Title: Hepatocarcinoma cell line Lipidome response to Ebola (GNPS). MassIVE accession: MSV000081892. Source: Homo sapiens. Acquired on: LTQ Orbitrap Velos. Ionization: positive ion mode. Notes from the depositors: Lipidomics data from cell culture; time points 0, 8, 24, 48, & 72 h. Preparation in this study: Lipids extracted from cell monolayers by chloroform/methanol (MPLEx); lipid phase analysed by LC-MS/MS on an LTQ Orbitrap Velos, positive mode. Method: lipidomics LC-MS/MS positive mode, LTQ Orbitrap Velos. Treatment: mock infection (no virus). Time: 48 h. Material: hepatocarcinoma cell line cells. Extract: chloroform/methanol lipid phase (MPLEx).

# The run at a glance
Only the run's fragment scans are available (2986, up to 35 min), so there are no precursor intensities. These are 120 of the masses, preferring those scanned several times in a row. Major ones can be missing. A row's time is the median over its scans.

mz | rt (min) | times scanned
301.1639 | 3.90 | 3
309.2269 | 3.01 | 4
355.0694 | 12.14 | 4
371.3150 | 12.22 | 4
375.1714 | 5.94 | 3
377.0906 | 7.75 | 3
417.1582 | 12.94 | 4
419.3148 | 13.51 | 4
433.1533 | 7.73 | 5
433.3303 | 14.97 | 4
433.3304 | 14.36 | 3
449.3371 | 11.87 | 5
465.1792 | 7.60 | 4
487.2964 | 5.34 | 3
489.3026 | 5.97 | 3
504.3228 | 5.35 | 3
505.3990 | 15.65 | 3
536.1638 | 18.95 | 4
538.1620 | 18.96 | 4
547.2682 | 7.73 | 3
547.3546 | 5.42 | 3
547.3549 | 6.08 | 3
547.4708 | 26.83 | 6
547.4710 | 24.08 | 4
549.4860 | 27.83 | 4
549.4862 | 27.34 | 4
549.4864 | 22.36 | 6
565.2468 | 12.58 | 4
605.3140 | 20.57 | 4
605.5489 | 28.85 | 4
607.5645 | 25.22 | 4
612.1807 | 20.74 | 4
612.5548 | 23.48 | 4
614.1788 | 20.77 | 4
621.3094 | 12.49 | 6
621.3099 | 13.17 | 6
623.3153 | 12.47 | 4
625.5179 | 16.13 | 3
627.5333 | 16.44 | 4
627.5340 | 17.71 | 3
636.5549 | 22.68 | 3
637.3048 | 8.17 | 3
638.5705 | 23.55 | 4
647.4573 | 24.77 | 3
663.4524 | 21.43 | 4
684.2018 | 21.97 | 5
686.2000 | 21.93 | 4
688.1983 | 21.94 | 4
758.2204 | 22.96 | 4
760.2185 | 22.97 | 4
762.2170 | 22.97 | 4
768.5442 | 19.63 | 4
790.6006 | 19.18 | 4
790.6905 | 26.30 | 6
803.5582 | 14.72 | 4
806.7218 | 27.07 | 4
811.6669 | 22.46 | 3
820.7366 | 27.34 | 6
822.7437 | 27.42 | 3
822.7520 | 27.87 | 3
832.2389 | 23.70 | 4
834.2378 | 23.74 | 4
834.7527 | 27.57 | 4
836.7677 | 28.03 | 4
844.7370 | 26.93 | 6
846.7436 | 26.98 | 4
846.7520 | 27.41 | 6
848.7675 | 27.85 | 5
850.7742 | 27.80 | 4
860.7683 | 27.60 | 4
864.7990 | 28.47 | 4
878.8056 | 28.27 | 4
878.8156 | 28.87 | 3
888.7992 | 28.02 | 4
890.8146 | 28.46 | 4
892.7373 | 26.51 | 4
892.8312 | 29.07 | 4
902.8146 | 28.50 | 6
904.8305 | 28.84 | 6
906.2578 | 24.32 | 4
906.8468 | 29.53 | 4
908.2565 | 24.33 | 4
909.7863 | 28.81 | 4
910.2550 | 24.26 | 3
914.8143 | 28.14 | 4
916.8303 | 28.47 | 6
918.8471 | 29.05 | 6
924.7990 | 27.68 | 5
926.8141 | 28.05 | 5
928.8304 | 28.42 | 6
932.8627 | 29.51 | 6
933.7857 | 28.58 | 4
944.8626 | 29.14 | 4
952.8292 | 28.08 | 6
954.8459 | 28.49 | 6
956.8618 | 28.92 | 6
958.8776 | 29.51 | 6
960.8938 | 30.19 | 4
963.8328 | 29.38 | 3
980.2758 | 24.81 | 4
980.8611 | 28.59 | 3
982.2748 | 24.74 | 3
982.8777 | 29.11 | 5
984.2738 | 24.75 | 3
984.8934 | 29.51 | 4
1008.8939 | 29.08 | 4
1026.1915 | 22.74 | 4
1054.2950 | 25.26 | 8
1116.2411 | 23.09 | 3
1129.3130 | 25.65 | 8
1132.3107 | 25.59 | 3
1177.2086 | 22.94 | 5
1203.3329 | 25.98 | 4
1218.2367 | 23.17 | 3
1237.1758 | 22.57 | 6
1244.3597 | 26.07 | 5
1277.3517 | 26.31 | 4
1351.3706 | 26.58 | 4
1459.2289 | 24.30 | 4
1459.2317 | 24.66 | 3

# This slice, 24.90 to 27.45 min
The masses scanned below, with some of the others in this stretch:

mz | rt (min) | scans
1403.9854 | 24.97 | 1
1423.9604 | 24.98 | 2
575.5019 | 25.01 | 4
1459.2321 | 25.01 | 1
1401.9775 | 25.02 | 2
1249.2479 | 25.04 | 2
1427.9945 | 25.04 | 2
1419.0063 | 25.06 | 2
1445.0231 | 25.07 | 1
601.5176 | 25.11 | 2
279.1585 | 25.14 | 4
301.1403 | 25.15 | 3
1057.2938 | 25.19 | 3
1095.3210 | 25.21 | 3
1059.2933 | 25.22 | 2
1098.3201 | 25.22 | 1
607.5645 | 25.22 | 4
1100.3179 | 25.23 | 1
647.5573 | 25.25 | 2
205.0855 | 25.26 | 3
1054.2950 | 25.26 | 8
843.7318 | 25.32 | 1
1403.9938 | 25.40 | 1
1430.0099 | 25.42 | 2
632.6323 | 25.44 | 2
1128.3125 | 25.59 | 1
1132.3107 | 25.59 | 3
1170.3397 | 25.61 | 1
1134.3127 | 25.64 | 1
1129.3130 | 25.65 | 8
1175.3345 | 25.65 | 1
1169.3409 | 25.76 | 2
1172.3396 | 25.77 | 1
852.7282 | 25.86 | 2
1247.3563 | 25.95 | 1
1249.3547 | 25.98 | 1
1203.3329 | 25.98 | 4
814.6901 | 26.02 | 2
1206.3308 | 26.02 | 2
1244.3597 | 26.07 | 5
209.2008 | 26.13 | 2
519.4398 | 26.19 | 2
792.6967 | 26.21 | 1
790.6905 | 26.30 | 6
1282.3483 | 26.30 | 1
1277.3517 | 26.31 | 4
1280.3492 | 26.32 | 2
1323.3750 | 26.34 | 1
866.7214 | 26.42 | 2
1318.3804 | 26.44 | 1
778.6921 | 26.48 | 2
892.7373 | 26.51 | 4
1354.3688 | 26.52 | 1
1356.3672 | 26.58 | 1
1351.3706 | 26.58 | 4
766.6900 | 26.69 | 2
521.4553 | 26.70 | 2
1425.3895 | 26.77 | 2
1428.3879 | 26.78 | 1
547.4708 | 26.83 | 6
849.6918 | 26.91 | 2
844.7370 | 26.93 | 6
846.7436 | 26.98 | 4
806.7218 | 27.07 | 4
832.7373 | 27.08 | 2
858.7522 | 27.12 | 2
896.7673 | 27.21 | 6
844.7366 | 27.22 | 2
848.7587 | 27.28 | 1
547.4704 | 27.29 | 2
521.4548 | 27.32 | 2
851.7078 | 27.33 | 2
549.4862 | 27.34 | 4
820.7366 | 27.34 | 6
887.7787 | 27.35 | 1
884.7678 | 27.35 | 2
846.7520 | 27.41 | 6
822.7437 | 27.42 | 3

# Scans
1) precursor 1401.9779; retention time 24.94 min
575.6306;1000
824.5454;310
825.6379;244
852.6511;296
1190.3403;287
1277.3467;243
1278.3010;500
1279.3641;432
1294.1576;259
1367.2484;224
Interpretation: Best ion formula, uncertain: C77H143O17P2+. Another ion of the same compound would help confirm this. Some main peaks are unassigned, so the spectrum may be mixed.

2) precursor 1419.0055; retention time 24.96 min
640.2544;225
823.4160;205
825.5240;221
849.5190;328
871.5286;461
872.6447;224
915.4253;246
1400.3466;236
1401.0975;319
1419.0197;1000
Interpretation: Best ion formula, uncertain: C77H146NO17P2+. Another ion of the same compound would help confirm this. Some main peaks are unassigned, so the spectrum may be mixed.

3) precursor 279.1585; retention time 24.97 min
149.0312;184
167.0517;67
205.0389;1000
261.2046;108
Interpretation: Best ion formula, uncertain: C16H23O4+. Some main peaks are unassigned, so the spectrum may be mixed.

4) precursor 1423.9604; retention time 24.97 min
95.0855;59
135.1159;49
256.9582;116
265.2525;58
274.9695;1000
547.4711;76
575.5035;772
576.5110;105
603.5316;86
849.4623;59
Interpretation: Tentatively the lipid CL 68:4 (C77H142O17P2, [M+Na]+). Confidence 0.51.
Peak formulas, by exact mass:
  95.0855 = C7H11+
  135.1159 = C10H15+
  256.9582 = C3H8NaO8P2+
  265.2525 = C18H33O+
  274.9695 = C3H10NaO9P2+

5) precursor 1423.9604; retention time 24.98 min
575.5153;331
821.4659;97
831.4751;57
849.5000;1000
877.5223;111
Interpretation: Best ion formula, uncertain: C77H142NaO17P2+. This scan alone may not settle the call. Some main peaks are unassigned, so the spectrum may be mixed.

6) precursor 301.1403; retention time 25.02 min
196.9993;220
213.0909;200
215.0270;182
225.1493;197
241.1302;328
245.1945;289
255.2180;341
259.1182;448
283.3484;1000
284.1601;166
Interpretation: Best ion formula, uncertain: C16H22NaO4+. This scan alone may not settle the call. Some main peaks are unassigned, so the spectrum may be mixed.

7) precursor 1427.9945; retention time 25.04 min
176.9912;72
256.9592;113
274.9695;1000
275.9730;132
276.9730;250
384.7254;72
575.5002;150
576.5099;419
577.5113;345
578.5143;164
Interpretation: Best ion formula, uncertain: C79H145O17P2+. The call may need more than this one scan.

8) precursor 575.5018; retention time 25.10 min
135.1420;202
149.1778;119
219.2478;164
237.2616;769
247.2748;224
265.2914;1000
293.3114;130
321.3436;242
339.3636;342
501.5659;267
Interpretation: Best ion formula, uncertain: C37H67O4+. This scan alone may not settle the call.

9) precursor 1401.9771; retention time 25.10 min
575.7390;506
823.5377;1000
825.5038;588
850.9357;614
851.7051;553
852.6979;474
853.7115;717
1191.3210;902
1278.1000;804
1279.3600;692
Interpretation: Comes out with scan 4, and together they fit one molecule, C77H142O17P2, as [M+Na]+ there and [M+H]+ here. The ion is then C77H143O17P2+.

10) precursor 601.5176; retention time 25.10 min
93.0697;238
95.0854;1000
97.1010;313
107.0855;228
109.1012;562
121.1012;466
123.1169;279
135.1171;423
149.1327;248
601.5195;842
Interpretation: Ion C39H69O4+, likely [M+H-H2O]+ of C39H70O5; structure open. Confidence 0.84.
Peak formulas, by exact mass:
  93.0697 = C7H9+
  95.0854 = C7H11+
  97.1010 = C7H13+
  107.0855 = C8H11+
  109.1012 = C8H13+
  121.1012 = C9H13+
  123.1169 = C9H15+
  135.1171 = C10H15+
  149.1327 = C11H17+
  601.5195 = C39H69O4+ precursor

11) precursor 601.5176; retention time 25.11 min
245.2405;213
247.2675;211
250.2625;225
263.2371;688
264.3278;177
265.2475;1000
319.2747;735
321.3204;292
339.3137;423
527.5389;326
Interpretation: Best ion formula, uncertain: C39H69O4+. Some main peaks are unassigned, so the spectrum may be mixed.

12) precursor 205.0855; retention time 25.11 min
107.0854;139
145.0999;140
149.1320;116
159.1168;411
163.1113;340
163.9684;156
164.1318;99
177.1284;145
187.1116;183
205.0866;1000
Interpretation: Best ion formula, uncertain: C12H13O3+. This scan alone may not settle the call.

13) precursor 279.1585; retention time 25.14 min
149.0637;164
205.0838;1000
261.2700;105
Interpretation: The ion is C16H23O4+. This scan alone may not settle the call. Some main peaks are unassigned, so the spectrum may be mixed.

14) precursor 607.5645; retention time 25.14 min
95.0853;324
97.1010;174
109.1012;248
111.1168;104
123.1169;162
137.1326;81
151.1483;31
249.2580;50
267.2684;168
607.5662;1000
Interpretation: The ion is C39H75O4+. Confidence 1.00.
Peak formulas, by exact mass:
  95.0853 = C7H11+
  97.1010 = C7H13+
  109.1012 = C8H13+
  111.1168 = C8H15+
  123.1169 = C9H15+
  137.1326 = C10H17+
  151.1483 = C11H19+
  249.2580 = C18H33+
  267.2684 = C18H35O+
  607.5662 = C39H75O4+ precursor

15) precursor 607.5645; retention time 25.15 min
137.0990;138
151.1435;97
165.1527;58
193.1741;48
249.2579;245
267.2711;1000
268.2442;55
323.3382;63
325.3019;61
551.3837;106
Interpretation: Best ion formula, uncertain: C39H75O4+.

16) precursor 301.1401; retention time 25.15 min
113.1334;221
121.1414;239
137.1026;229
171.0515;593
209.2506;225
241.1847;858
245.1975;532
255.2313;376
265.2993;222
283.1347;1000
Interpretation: Best ion formula, uncertain: C16H22NaO4+. This scan alone may not settle the call. Some main peaks are unassigned, so the spectrum may be mixed.

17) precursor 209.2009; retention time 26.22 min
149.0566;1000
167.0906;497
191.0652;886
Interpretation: Likely siloxane background ion. This scan alone may not settle the call. Confidence 0.80.

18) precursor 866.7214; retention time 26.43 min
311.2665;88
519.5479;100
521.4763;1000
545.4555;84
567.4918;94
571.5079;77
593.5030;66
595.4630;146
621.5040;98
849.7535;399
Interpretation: The ion is C55H96NO6+.

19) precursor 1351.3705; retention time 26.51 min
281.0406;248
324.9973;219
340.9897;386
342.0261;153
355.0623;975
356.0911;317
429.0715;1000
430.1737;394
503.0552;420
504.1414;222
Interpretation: Likely siloxane background ion. This scan alone may not settle the call. Confidence 0.93.

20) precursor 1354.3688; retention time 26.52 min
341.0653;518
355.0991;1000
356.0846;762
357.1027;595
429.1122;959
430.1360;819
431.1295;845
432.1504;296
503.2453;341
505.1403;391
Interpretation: Likely siloxane background ion. This scan alone may not settle the call. Confidence 0.93.

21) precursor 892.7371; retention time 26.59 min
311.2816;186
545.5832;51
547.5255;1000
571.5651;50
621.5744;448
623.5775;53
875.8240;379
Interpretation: Ion C57H98NO6+, likely [M+NH4]+ of C57H94O6; structure open. This scan alone may not settle the call. Confidence 0.93.
Peak formulas, by exact mass:
  547.5255 = C40H67+
  571.5651 = C36H75O4+

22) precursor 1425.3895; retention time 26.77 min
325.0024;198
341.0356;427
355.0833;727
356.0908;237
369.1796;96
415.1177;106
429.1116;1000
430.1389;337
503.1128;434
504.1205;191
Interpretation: Likely siloxane background ion. This scan alone may not settle the call. Confidence 0.93.

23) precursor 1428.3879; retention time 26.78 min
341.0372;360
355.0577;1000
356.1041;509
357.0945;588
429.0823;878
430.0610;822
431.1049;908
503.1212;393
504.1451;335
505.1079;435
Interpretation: Likely siloxane background ion. This scan alone may not settle the call. Confidence 0.93.

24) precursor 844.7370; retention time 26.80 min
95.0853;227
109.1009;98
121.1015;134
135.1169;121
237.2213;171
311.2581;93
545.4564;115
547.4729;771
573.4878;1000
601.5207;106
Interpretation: triacylglycerol; TG 50:4; C53H94O6; [M+NH4]+.
Peak formulas, by exact mass:
  95.0853 = C7H11+
  109.1009 = C8H13+
  121.1015 = C9H13+
  135.1169 = C10H15+
  237.2213 = C16H29O+
  311.2581 = C19H35O3+
  545.4564 = C35H61O4+
  547.4729 = C35H63O4+
  573.4878 = C37H65O4+
  601.5207 = C39H69O4+

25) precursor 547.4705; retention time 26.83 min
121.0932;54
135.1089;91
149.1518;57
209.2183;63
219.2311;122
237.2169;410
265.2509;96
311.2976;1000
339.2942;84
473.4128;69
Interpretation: Best ion formula, uncertain: C35H63O4+. This scan alone may not settle the call. Some main peaks are unassigned, so the spectrum may be mixed.

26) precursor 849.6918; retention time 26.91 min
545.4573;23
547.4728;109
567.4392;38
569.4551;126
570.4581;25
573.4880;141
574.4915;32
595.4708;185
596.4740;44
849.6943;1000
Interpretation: Appears at about the same time as scan 24, and the two masses fit one molecule, C53H94O6, as [M+NH4]+ there and [M+Na]+ here. The ion is then C53H94NaO6+.
Peak formulas, by exact mass:
  545.4573 = C35H61O4+
  547.4728 = C35H63O4+
  573.4880 = C37H65O4+
  849.6943 = C53H94NaO6+ precursor

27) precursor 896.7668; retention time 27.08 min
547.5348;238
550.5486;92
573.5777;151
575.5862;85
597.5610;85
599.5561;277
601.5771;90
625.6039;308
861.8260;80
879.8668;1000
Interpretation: Best ion formula, uncertain: C57H102NO6+. Some main peaks are unassigned, so the spectrum may be mixed.

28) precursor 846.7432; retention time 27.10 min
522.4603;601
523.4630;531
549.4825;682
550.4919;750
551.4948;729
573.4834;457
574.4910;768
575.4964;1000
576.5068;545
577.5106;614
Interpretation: Best ion formula, uncertain: C53H98NO6+. What was isolated is the M+2 isotope of that ion.

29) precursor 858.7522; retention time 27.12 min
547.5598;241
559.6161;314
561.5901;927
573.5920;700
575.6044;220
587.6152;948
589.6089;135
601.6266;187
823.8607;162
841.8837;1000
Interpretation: Best ion formula, uncertain: C54H100NO6+.

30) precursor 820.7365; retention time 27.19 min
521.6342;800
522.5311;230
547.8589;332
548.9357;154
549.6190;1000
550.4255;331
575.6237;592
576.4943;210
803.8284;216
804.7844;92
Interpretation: Best ion formula, uncertain: C51H98NO6+. This scan alone may not settle the call.

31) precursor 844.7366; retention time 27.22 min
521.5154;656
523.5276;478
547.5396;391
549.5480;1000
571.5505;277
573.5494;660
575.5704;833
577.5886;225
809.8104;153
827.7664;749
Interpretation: Best ion formula, uncertain: C53H98NO6+.

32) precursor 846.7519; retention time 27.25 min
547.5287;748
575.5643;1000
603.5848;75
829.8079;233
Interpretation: Best ion formula, uncertain: C53H100NO6+. This scan alone may not settle the call. Confidence 0.70.

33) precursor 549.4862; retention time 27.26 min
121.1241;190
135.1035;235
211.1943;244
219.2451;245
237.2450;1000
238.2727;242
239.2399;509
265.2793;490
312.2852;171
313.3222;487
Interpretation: The ion is C35H65O4+. This scan alone may not settle the call. Some main peaks are unassigned, so the spectrum may be mixed.

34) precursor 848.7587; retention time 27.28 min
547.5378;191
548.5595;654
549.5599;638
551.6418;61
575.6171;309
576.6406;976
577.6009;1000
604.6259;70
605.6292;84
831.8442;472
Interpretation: The ion is C53H100NO6+. What was isolated is the M+2 isotope of that ion.

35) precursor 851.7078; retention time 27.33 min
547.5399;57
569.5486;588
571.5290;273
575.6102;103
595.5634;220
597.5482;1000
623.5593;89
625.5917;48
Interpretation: The ion is C53H96NaO6+. This scan alone may not settle the call.

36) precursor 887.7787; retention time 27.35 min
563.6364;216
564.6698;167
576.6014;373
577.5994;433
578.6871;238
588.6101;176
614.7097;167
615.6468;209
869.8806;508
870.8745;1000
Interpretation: Best ion formula, uncertain: C55H103N2O6+. Another ion of the same compound would help confirm this.

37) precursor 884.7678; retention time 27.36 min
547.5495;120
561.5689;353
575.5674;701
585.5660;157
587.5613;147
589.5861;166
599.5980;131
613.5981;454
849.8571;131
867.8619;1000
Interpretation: Best ion formula, uncertain: C56H102NO6+.

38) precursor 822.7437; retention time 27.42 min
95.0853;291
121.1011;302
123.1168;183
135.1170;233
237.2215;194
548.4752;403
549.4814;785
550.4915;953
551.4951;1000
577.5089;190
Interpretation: Best ion formula, uncertain: C51H98NO6+. What was isolated is the M+2 isotope of that ion.

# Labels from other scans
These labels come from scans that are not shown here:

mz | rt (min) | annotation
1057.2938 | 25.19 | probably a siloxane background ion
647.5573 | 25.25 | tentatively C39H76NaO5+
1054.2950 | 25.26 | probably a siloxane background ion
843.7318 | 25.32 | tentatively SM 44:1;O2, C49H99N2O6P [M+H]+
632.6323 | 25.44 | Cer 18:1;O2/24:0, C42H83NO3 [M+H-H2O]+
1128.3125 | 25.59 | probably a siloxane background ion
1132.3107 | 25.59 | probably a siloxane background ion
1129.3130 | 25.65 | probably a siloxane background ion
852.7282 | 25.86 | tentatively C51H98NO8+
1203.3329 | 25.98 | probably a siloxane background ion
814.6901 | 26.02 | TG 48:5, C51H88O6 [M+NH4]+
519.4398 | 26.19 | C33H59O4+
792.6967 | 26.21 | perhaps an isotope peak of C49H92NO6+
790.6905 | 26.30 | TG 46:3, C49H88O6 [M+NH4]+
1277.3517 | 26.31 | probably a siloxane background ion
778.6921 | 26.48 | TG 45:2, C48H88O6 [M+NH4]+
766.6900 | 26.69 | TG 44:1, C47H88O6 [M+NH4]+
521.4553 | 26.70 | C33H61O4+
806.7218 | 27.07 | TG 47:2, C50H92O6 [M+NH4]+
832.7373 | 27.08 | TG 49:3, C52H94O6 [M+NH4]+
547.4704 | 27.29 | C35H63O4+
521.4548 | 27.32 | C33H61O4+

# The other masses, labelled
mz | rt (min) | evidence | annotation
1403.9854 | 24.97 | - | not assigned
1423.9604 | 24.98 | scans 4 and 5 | tentatively CL 68:4, C77H142O17P2 [M+Na]+
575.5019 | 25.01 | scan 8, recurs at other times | tentatively C37H67O4+ (perhaps background, or a peak's tail)
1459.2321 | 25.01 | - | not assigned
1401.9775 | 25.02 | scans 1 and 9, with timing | probably [M+H]+ of the molecule that gives 1423.9604 (tentatively CL 68:4)
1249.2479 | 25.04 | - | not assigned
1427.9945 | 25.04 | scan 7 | tentatively C79H145O17P2+
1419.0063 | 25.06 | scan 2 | tentatively C77H146NO17P2+ (the spectrum may be mixed)
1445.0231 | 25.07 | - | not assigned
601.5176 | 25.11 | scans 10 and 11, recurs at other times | probably C39H70O5 [M+H-H2O]+ (perhaps background, or a peak's tail)
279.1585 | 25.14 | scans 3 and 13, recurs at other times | tentatively C16H23O4+ (the spectrum may be mixed) (perhaps background, or a peak's tail)
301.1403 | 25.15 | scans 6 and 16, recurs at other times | tentatively C16H22NaO4+ (the spectrum may be mixed) (perhaps background, or a peak's tail)
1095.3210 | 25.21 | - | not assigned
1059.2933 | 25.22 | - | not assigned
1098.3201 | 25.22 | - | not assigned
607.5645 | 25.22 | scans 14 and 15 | C39H75O4+
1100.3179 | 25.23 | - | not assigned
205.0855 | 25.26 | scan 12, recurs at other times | tentatively C12H13O3+ (perhaps background, or a peak's tail)
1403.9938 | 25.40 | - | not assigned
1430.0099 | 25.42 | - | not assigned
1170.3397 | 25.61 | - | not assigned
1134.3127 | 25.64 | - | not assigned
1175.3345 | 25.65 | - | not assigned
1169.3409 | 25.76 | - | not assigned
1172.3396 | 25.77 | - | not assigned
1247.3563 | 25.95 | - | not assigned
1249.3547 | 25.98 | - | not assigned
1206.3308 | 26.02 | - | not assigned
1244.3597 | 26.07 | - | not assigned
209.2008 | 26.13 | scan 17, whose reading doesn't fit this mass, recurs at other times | not assigned (perhaps background, or a peak's tail)
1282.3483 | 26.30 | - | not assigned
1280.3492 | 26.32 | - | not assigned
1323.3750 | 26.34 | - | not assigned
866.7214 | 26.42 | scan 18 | probably C55H96NO6+
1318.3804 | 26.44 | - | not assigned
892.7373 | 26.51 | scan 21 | probably C57H94O6 [M+NH4]+
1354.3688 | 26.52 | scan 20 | probably a siloxane background ion
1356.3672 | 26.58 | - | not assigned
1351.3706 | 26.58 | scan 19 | probably a siloxane background ion
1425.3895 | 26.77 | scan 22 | probably a siloxane background ion
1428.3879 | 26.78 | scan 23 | probably a siloxane background ion
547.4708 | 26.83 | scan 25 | tentatively C35H63O4+ (the spectrum may be mixed)
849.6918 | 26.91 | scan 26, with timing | probably [M+Na]+ of the molecule that gives 844.7370 (TG 50:4)
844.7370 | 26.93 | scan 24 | TG 50:4, C53H94O6 [M+NH4]+
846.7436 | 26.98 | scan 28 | perhaps an isotope peak of C53H98NO6+
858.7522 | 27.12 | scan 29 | tentatively C54H100NO6+
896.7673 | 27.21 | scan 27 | tentatively C57H102NO6+ (the spectrum may be mixed)
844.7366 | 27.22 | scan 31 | tentatively C53H98NO6+
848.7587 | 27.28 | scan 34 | perhaps an isotope peak of C53H100NO6+
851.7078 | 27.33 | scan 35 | probably C53H96NaO6+
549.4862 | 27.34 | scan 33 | probably C35H65O4+ (the spectrum may be mixed)
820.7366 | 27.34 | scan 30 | tentatively C51H98NO6+
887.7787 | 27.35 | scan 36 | tentatively C55H103N2O6+
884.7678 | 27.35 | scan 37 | tentatively C56H102NO6+
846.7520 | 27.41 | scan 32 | tentatively C53H100NO6+
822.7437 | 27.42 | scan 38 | perhaps an isotope peak of C51H98NO6+

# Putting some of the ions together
- At 24.98 min, 2 masses probably come from one molecule, tentatively CL 68:4 (C77H142O17P2): 1423.9604 [M+Na]+ and 1401.9775 [M+H]+.
- At 26.93 min, 2 masses probably come from one molecule, TG 50:4 (C53H94O6): 844.7370 [M+NH4]+ and 849.6918 [M+Na]+.